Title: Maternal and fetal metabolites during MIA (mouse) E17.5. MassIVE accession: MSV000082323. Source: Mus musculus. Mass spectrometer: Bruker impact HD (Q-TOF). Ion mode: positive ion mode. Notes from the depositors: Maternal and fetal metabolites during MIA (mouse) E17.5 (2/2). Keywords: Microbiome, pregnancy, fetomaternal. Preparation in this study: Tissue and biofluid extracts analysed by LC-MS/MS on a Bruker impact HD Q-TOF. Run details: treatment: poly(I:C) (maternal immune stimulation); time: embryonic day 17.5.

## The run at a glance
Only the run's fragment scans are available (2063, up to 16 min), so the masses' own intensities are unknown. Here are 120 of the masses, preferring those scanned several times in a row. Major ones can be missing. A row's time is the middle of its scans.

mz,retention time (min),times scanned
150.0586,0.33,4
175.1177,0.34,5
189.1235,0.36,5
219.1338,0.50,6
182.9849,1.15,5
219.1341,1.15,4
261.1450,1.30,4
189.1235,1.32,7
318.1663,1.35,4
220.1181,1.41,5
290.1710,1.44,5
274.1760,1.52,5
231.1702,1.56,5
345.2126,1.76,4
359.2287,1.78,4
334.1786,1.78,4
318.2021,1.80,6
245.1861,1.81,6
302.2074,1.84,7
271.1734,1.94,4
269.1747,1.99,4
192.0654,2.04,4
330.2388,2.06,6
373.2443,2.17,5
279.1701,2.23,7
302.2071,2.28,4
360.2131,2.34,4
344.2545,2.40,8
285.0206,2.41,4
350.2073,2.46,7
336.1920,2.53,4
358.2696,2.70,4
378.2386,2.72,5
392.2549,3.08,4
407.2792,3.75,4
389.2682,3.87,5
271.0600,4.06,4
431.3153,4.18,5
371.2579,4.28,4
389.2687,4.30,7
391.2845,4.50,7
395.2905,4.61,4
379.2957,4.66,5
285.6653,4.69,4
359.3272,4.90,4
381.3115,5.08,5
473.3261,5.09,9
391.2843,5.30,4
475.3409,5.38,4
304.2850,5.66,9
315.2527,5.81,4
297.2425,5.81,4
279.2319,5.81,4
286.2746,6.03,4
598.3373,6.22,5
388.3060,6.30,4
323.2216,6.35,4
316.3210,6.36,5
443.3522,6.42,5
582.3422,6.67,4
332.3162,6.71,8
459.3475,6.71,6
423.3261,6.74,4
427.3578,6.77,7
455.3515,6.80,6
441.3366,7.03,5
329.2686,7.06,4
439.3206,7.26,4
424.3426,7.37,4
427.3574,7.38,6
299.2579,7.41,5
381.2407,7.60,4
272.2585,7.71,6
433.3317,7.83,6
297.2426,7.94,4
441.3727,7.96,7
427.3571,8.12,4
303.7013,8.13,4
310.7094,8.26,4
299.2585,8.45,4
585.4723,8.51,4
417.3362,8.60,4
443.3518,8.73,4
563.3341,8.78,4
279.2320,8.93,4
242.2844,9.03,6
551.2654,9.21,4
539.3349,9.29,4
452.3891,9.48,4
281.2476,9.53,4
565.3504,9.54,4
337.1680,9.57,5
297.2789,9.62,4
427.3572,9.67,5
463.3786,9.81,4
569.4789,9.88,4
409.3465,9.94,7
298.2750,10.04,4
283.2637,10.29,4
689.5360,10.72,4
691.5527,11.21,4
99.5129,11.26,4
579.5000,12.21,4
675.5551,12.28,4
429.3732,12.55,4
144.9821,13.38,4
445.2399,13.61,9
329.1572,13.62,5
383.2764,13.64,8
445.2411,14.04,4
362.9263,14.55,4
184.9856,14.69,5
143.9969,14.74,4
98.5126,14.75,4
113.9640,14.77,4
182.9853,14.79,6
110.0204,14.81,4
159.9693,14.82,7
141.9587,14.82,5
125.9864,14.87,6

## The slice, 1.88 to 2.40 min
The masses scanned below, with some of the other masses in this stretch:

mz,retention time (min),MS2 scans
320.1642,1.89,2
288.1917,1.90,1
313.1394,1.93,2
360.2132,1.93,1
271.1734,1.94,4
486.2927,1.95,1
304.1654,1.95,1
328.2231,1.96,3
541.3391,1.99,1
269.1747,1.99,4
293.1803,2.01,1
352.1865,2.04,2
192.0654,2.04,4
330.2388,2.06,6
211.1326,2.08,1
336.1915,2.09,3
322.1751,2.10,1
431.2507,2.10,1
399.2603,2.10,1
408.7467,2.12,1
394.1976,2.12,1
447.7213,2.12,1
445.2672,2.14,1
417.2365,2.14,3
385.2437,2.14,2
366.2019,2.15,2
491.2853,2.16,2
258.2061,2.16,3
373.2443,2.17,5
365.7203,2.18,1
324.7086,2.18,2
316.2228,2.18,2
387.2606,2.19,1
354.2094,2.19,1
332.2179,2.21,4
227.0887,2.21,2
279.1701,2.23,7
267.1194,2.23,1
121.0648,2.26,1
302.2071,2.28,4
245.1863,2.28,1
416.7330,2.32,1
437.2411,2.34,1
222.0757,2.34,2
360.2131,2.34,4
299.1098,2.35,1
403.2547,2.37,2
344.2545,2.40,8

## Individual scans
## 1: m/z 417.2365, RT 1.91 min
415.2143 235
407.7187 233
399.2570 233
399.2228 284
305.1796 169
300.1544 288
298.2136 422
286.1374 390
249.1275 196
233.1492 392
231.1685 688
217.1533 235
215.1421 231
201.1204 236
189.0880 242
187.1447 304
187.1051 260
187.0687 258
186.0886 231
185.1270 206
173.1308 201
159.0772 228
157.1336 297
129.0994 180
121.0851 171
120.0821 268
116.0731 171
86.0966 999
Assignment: Tentative composition C18H33N4O7+. A better scan would help confirm this.
Peak assignments:
- m/z 86.0966 C5H12N+
- m/z 120.0821 C8H10N+
- m/z 121.0851 C5H13O3+
- m/z 157.1336 C8H17N2O+
- m/z 159.0772 C6H11N2O3+
- m/z 187.1447 C9H19N2O2+
- m/z 189.0880 C7H13N2O4+
- m/z 215.1421 C15H19O+
- m/z 217.1533 C10H21N2O3+
- m/z 233.1492 C10H21N2O4+
- m/z 298.2136 C15H28N3O3+
- m/z 300.1544 C13H22N3O5+
- m/z 399.2228 C18H31N4O6+ (loss of H2O)

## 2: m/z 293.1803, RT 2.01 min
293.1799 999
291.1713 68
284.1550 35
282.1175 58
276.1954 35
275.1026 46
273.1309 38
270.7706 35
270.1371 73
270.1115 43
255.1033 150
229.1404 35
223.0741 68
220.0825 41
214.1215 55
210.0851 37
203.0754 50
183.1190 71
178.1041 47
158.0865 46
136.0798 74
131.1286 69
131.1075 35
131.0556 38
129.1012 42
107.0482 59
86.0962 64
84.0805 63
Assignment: Precursor loses C6H10O5 to 131.1286. Fragments with one fitting formula: 131.1286 C5H15N4+, 131.1075 C7H15O2+, 86.0962 C5H12N+, 84.0805 C5H10N+. Commonly read as 84.0805 (lysine or pipecolate immonium), though other structures fit.

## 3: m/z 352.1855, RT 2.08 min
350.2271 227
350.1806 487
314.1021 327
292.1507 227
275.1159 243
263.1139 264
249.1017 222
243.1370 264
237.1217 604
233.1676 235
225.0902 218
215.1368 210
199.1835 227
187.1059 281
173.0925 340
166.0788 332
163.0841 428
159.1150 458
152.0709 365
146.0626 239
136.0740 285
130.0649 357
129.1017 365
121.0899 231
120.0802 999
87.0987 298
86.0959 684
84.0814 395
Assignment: Fragments with one fitting formula: 86.0959 C5H12N+, 84.0814 C5H10N+. Commonly read as 86.0959 (leucine or isoleucine immonium), 84.0814 (lysine or pipecolate immonium), though other structures fit.

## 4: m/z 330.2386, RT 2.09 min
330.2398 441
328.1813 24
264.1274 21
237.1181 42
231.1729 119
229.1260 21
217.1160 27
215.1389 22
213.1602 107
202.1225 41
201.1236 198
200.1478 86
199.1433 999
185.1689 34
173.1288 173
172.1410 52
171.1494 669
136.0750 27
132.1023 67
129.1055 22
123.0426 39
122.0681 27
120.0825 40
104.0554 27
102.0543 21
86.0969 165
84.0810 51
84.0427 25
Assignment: Likely formula C16H31N3O4 ([M+H]+, ion C16H32N3O4+).
Possible structures for C16H31N3O4 [M+H]+ (probability):
- Val-Val-Ile, CCC(C)C(NC(=O)C(NC(=O)C(N)C(C)C)C(C)C)C(=O)O, p=0.16
- Val-Val-Leu, CC(C)CC(NC(=O)C(NC(=O)C(N)C(C)C)C(C)C)C(=O)O, p=0.12
- something else, p=0.72
Peak assignments:
- m/z 84.0810 C5H10N+
- m/z 86.0969 C5H12N+
- m/z 132.1023 C6H14NO2+
- m/z 171.1494 C9H19N2O+
- m/z 173.1288 C8H17N2O2+
- m/z 199.1433 C10H19N2O2+
- m/z 201.1236 C9H17N2O3+
- m/z 202.1225 C13H16NO+
- m/z 213.1602 C11H21N2O2+
- m/z 330.2398 C16H32N3O4+ precursor

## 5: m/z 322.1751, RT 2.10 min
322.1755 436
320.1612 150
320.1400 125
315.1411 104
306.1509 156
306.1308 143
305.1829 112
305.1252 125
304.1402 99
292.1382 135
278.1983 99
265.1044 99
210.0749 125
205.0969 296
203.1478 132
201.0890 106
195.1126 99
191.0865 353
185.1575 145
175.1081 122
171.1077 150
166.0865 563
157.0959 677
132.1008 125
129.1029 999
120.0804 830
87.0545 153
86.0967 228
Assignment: Tentative composition C16H24N3O4+. Class: Carboxylic acids and derivatives.
Peak assignments:
- m/z 86.0967 C5H12N+
- m/z 87.0545 C3H7N2O+
- m/z 120.0804 C8H10N+
- m/z 129.1029 C6H13N2O+
- m/z 132.1008 C6H14NO2+
- m/z 166.0865 C9H12NO2+
- m/z 175.1081 C7H15N2O3+
- m/z 191.0865 C15H11+
- m/z 195.1126 C10H15N2O2+
- m/z 205.0969 C11H13N2O2+
- m/z 210.0749 C10H12NO4+
- m/z 322.1755 C16H24N3O4+ precursor

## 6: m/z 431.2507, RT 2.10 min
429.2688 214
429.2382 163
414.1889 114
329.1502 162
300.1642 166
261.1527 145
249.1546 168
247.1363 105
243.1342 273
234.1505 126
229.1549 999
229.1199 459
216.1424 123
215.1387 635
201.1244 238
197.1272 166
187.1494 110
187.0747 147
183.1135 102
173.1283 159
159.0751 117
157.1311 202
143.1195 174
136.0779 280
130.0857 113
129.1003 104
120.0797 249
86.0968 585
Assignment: Fragments with one fitting formula: 86.0968 C5H12N+. Commonly read as 86.0968 (leucine or isoleucine immonium), though other structures fit.

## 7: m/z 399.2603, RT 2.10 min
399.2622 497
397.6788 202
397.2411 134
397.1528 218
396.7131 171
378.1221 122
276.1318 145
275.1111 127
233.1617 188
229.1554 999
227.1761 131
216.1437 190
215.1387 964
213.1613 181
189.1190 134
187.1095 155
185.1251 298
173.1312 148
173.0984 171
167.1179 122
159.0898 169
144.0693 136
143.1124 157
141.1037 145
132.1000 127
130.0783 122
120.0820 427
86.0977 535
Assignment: Fragments with one fitting formula: 141.1037 C7H13N2O+, 120.0820 C8H10N+, 86.0977 C5H12N+. Commonly read as 120.0820 (phenylalanine immonium), 86.0977 (leucine or isoleucine immonium), though other structures fit.

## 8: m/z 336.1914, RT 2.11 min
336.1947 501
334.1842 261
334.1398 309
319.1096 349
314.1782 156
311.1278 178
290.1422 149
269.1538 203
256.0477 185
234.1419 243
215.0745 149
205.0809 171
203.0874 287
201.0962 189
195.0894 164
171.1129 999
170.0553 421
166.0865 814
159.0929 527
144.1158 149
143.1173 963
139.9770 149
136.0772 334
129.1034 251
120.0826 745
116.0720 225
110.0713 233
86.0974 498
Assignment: Tentative composition C17H26N3O4+.
Possible structures for C17H25N3O4 [M+H]+ (probability):
- Gly-Leu-Phe, CC(C)CC(NC(=O)CN)C(=O)NC(Cc1ccccc1)C(=O)O, p=0.29
- Leu-Gly-Phe, CC(C)CC(N)C(=O)NCC(=O)NC(Cc1ccccc1)C(=O)O, p=0.08
- Gly-Ile-Phe, CCC(C)C(NC(=O)CN)C(=O)NC(Cc1ccccc1)C(=O)O, p=0.05
- Ile-Gly-Phe, CCC(C)C(N)C(=O)NCC(=O)NC(Cc1ccccc1)C(=O)O, p=0.04
- something else, p=0.54
Peak assignments:
- m/z 86.0974 C5H12N+
- m/z 110.0713 C5H8N3+
- m/z 116.0720 C5H10NO2+
- m/z 129.1034 C6H13N2O+
- m/z 136.0772 C8H10NO+
- m/z 143.1173 C7H15N2O+
- m/z 159.0929 C10H11N2+
- m/z 166.0865 C9H12NO2+
- m/z 170.0553 C6H8N3O3+
- m/z 171.1129 C8H15N2O2+
- m/z 203.0874 C16H11+
- m/z 336.1947 C17H26N3O4+ precursor

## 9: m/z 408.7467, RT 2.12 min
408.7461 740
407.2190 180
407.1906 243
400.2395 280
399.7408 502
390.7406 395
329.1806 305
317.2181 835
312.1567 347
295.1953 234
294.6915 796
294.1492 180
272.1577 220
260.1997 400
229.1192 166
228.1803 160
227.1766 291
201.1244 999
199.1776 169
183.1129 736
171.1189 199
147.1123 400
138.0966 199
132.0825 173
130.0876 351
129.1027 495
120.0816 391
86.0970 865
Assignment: Fragments with one fitting formula: 147.1123 C6H15N2O2+, 130.0876 C6H12NO2+, 120.0816 C8H10N+, 86.0970 C5H12N+. Commonly read as 120.0816 (phenylalanine immonium), 86.0970 (leucine or isoleucine immonium), though other structures fit.

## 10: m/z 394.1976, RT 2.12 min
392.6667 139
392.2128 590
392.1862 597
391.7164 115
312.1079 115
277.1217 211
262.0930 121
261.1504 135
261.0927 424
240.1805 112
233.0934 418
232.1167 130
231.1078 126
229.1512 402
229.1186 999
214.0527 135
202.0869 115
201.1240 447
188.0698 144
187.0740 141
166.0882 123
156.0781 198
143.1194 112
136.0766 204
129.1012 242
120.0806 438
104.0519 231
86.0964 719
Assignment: Fragments with one fitting formula: 143.1194 C7H15N2O+, 136.0766 C8H10NO+, 86.0964 C5H12N+. Commonly read as 136.0766 (tyrosine immonium), 86.0964 (leucine or isoleucine immonium), though other structures fit.

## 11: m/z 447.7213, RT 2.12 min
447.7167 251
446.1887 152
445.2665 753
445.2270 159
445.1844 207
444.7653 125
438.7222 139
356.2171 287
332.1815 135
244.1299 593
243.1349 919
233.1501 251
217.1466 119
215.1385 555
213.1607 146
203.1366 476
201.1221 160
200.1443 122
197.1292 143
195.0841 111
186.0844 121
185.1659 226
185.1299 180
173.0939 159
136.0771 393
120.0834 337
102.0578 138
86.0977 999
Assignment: Fragments with one fitting formula: 136.0771 C8H10NO+, 86.0977 C5H12N+. Commonly read as 136.0771 (tyrosine immonium), 86.0977 (leucine or isoleucine immonium), though other structures fit.

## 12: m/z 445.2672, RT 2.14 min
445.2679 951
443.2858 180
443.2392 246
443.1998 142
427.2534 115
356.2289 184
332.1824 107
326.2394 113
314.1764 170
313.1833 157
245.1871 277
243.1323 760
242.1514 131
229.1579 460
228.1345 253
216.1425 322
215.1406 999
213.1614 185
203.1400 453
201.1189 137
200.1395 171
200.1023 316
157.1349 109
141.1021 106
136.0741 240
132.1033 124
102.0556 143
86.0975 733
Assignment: Likely formula C20H36N4O7 ([M+H]+, ion C20H37N4O7+).
Peak assignments:
- m/z 86.0975 C5H12N+
- m/z 102.0556 C4H8NO2+
- m/z 132.1033 C6H14NO2+
- m/z 141.1021 C7H13N2O+
- m/z 157.1349 C8H17N2O+
- m/z 200.1023 C8H14N3O3+
- m/z 200.1395 C9H18N3O2+
- m/z 203.1400 C9H19N2O3+
- m/z 213.1614 C11H21N2O2+
- m/z 215.1406 C10H19N2O3+
- m/z 228.1345 C10H18N3O3+
- m/z 229.1579 C16H21O+
- m/z 243.1323 C11H19N2O4+
- m/z 245.1871 C12H25N2O3+
- m/z 314.1764 C19H24NO3+
- m/z 332.1824 C14H26N3O6+
- m/z 427.2534 C20H35N4O6+ (loss of H2O)
- m/z 445.2679 C20H37N4O7+ precursor

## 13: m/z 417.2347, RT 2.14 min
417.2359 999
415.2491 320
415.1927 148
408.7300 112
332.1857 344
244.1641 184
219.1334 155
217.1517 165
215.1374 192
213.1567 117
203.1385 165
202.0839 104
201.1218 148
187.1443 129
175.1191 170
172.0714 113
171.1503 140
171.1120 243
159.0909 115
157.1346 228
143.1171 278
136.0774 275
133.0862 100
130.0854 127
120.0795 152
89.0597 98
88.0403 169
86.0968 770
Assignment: Fragments with one fitting formula: 171.1503 C9H19N2O+, 157.1346 C8H17N2O+, 89.0597 C4H9O2+, 88.0403 C3H6NO2+, 86.0968 C5H12N+. Commonly read as 86.0968 (leucine or isoleucine immonium), though other structures fit.

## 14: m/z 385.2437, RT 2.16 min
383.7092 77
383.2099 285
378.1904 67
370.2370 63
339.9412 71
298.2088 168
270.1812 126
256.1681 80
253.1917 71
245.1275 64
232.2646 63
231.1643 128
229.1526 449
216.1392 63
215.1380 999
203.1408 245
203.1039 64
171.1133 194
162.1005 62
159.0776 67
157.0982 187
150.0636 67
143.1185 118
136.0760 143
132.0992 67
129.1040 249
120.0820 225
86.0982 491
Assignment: Likely formula C18H32N4O5 ([M+H]+, ion C18H33N4O5+). A better scan would help confirm this.
Peak assignments:
- m/z 120.0820 C8H10N+
- m/z 136.0760 C8H10NO+
- m/z 143.1185 C7H15N2O+
- m/z 157.0982 C7H13N2O2+
- m/z 159.0776 C6H11N2O3+
- m/z 171.1133 C8H15N2O2+
- m/z 203.1039 C8H15N2O4+
- m/z 203.1408 C9H19N2O3+
- m/z 215.1380 C10H19N2O3+
- m/z 253.1917 C14H25N2O2+
- m/z 270.1812 C13H24N3O3+

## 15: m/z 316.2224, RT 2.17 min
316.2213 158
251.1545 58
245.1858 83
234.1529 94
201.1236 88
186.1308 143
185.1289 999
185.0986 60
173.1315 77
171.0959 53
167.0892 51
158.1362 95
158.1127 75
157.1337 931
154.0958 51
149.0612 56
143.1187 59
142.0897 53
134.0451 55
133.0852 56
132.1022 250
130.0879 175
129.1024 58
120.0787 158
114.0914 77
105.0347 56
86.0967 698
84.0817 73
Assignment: Likely formula C15H29N3O4 ([M+H]+, ion C15H30N3O4+).
Peak assignments:
- m/z 84.0817 C5H10N+
- m/z 86.0967 C5H12N+
- m/z 105.0347 C7H5O+
- m/z 114.0914 C6H12NO+
- m/z 129.1024 C6H13N2O+
- m/z 132.1022 C6H14NO2+
- m/z 134.0451 C4H8NO4+
- m/z 143.1187 C7H15N2O+
- m/z 149.0612 C9H9O2+
- m/z 157.1337 C8H17N2O+
- m/z 173.1315 C13H17+
- m/z 185.1289 C9H17N2O2+
- m/z 201.1236 C9H17N2O3+
- m/z 245.1858 C12H25N2O3+ (loss of C3H5NO)
- m/z 316.2213 C15H30N3O4+ precursor

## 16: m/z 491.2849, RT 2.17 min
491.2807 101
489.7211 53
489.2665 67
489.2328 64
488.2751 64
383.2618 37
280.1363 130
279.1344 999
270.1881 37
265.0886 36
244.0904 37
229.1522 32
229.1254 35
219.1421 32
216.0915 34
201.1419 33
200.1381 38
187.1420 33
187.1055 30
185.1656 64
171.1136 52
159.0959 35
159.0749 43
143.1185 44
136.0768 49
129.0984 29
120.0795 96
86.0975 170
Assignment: Likely formula C25H38N4O6 ([M+H]+, ion C25H39N4O6+). A better scan would help confirm this.
Possible structures for C25H38N4O6 [M+H]+ (probability):
- CCC(C)C(NC(=O)C(N)C(C)C)C(=O)N1CCCC1C(=O)NC(Cc1ccc(O)cc1)C(=O)O (in silico), p=0.04
- CC(C)CC(N)C(=O)NC(C(=O)N1CCCC1C(=O)NC(Cc1ccc(O)cc1)C(=O)O)C(C)C (in silico), p=0.03
- CCC(C)C(N)C(=O)NC(C(=O)N1CCCC1C(=O)NC(Cc1ccc(O)cc1)C(=O)O)C(C)C (in silico), p=0.03
- something else, p=0.90
Peak assignments:
- m/z 86.0975 C5H12N+
- m/z 136.0768 C8H10NO+
- m/z 143.1185 C7H15N2O+
- m/z 171.1136 C8H15N2O2+
- m/z 185.1656 C10H21N2O+
- m/z 279.1344 C14H19N2O4+

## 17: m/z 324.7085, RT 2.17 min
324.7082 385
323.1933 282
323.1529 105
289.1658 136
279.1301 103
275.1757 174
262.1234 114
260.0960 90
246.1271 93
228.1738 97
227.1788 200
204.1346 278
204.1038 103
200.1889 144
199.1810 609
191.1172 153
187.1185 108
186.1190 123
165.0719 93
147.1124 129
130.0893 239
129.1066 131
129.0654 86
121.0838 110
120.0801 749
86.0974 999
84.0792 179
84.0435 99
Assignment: Fragments with one fitting formula: 86.0974 C5H12N+. Commonly read as 86.0974 (leucine or isoleucine immonium), though other structures fit.

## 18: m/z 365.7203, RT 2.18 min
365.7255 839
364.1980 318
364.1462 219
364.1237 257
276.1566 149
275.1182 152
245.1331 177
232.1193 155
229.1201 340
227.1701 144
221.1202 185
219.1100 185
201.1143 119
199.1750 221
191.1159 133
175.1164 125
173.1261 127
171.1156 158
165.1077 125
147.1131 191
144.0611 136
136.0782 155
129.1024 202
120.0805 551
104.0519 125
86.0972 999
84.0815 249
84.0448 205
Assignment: Fragments with one fitting formula: 86.0972 C5H12N+, 84.0815 C5H10N+, 84.0448 C4H6NO+. Commonly read as 86.0972 (leucine or isoleucine immonium), 84.0815 (lysine or pipecolate immonium), 84.0448 (glutamate or glutamine fragment), though other structures fit.

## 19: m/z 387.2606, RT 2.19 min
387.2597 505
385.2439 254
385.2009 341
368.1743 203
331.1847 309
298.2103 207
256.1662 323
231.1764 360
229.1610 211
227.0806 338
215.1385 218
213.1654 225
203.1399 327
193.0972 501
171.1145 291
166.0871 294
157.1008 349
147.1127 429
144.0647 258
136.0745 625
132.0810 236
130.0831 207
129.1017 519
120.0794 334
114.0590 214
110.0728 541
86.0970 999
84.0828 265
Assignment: Tentative composition C18H35N4O5+. This ion alone may not settle the call.
Peak assignments:
- m/z 86.0970 C5H12N+
- m/z 129.1017 C6H13N2O+
- m/z 132.0810 C9H10N+
- m/z 144.0647 C6H10NO3+
- m/z 147.1127 C6H15N2O2+
- m/z 157.1008 C12H13+
- m/z 166.0871 C9H12NO2+
- m/z 193.0972 C10H13N2O2+
- m/z 203.1399 C9H19N2O3+
- m/z 213.1654 C16H21+
- m/z 215.1385 C10H19N2O3+
- m/z 231.1764 C16H23O+
- m/z 256.1662 C12H22N3O3+
- m/z 298.2103 C15H28N3O3+ (loss of C3H7NO2)
- m/z 387.2597 C18H35N4O5+ precursor

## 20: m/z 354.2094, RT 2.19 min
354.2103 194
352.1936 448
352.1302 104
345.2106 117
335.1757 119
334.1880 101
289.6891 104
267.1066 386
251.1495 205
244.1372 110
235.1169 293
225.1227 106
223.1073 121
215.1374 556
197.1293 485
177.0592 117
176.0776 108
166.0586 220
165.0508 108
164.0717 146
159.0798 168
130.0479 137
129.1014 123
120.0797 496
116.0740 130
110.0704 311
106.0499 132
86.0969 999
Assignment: Fragments with one fitting formula: 106.0499 C3H8NO3+, 86.0969 C5H12N+. Commonly read as 86.0969 (leucine or isoleucine immonium), though other structures fit.

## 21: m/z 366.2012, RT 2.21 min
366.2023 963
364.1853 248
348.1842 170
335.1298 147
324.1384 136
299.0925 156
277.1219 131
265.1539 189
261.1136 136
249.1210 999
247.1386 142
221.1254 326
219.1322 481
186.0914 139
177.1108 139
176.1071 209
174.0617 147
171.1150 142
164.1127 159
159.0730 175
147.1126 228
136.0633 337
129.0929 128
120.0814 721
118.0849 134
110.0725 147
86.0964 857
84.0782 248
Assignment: The ion is C18H28N3O5+. A better scan would help confirm this.

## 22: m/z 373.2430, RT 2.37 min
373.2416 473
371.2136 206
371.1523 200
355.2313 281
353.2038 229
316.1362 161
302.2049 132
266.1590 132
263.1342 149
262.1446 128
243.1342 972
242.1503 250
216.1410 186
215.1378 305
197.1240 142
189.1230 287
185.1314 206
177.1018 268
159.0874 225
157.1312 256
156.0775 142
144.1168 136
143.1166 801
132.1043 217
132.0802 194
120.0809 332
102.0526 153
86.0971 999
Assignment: Likely formula C17H32N4O5 ([M+H]+, ion C17H33N4O5+). A better scan would help confirm this.
Peak assignments:
- m/z 86.0971 C5H12N+
- m/z 120.0809 C8H10N+
- m/z 132.0802 C9H10N+
- m/z 156.0775 C6H10N3O2+
- m/z 159.0874 C5H11N4O2+
- m/z 177.1018 C10H13N2O+
- m/z 185.1314 C14H17+
- m/z 189.1230 C8H17N2O3+
- m/z 197.1240 C5H17N4O4+
- m/z 215.1378 C10H19N2O3+
- m/z 242.1503 C11H20N3O3+
- m/z 243.1342 C11H19N2O4+
- m/z 262.1446 C15H20NO3+
- m/z 263.1342 C9H19N4O5+
- m/z 373.2416 C17H33N4O5+ precursor

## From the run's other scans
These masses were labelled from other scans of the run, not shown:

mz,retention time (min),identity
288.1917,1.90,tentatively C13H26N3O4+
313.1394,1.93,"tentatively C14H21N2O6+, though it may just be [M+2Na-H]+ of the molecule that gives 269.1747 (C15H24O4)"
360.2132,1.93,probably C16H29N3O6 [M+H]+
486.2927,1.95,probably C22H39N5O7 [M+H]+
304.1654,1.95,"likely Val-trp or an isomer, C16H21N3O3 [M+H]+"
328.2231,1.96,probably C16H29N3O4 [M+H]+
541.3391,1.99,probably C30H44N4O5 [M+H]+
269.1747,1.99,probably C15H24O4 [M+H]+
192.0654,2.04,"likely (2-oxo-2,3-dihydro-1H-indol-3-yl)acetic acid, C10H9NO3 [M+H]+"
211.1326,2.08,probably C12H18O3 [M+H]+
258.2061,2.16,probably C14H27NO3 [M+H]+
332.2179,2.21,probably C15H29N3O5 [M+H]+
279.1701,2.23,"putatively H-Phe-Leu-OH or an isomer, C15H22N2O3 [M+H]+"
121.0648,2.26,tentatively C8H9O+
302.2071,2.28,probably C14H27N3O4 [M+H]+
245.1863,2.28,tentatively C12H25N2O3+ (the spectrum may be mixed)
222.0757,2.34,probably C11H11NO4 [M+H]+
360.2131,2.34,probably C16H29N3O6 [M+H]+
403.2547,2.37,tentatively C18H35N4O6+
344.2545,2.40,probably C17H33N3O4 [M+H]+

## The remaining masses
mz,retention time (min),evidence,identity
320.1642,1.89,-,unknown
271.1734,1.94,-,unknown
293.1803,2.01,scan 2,unknown
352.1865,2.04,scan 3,unknown
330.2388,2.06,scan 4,probably C16H31N3O4 [M+H]+
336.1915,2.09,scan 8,tentatively C17H26N3O4+
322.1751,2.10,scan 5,tentatively C16H24N3O4+
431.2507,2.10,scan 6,unknown
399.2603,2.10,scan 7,unknown
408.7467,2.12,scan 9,unknown
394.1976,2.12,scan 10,unknown
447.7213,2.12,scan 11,unknown
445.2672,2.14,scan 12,probably C20H36N4O7 [M+H]+
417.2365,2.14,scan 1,tentatively C18H33N4O7+
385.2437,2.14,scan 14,probably C18H32N4O5 [M+H]+
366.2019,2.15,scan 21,probably C18H28N3O5+
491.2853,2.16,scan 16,probably C25H38N4O6 [M+H]+
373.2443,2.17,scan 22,probably C17H32N4O5 [M+H]+
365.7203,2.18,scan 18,unknown
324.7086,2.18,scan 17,unknown
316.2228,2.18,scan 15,probably C15H29N3O4 [M+H]+
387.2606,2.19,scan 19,tentatively C18H35N4O5+
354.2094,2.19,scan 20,unknown
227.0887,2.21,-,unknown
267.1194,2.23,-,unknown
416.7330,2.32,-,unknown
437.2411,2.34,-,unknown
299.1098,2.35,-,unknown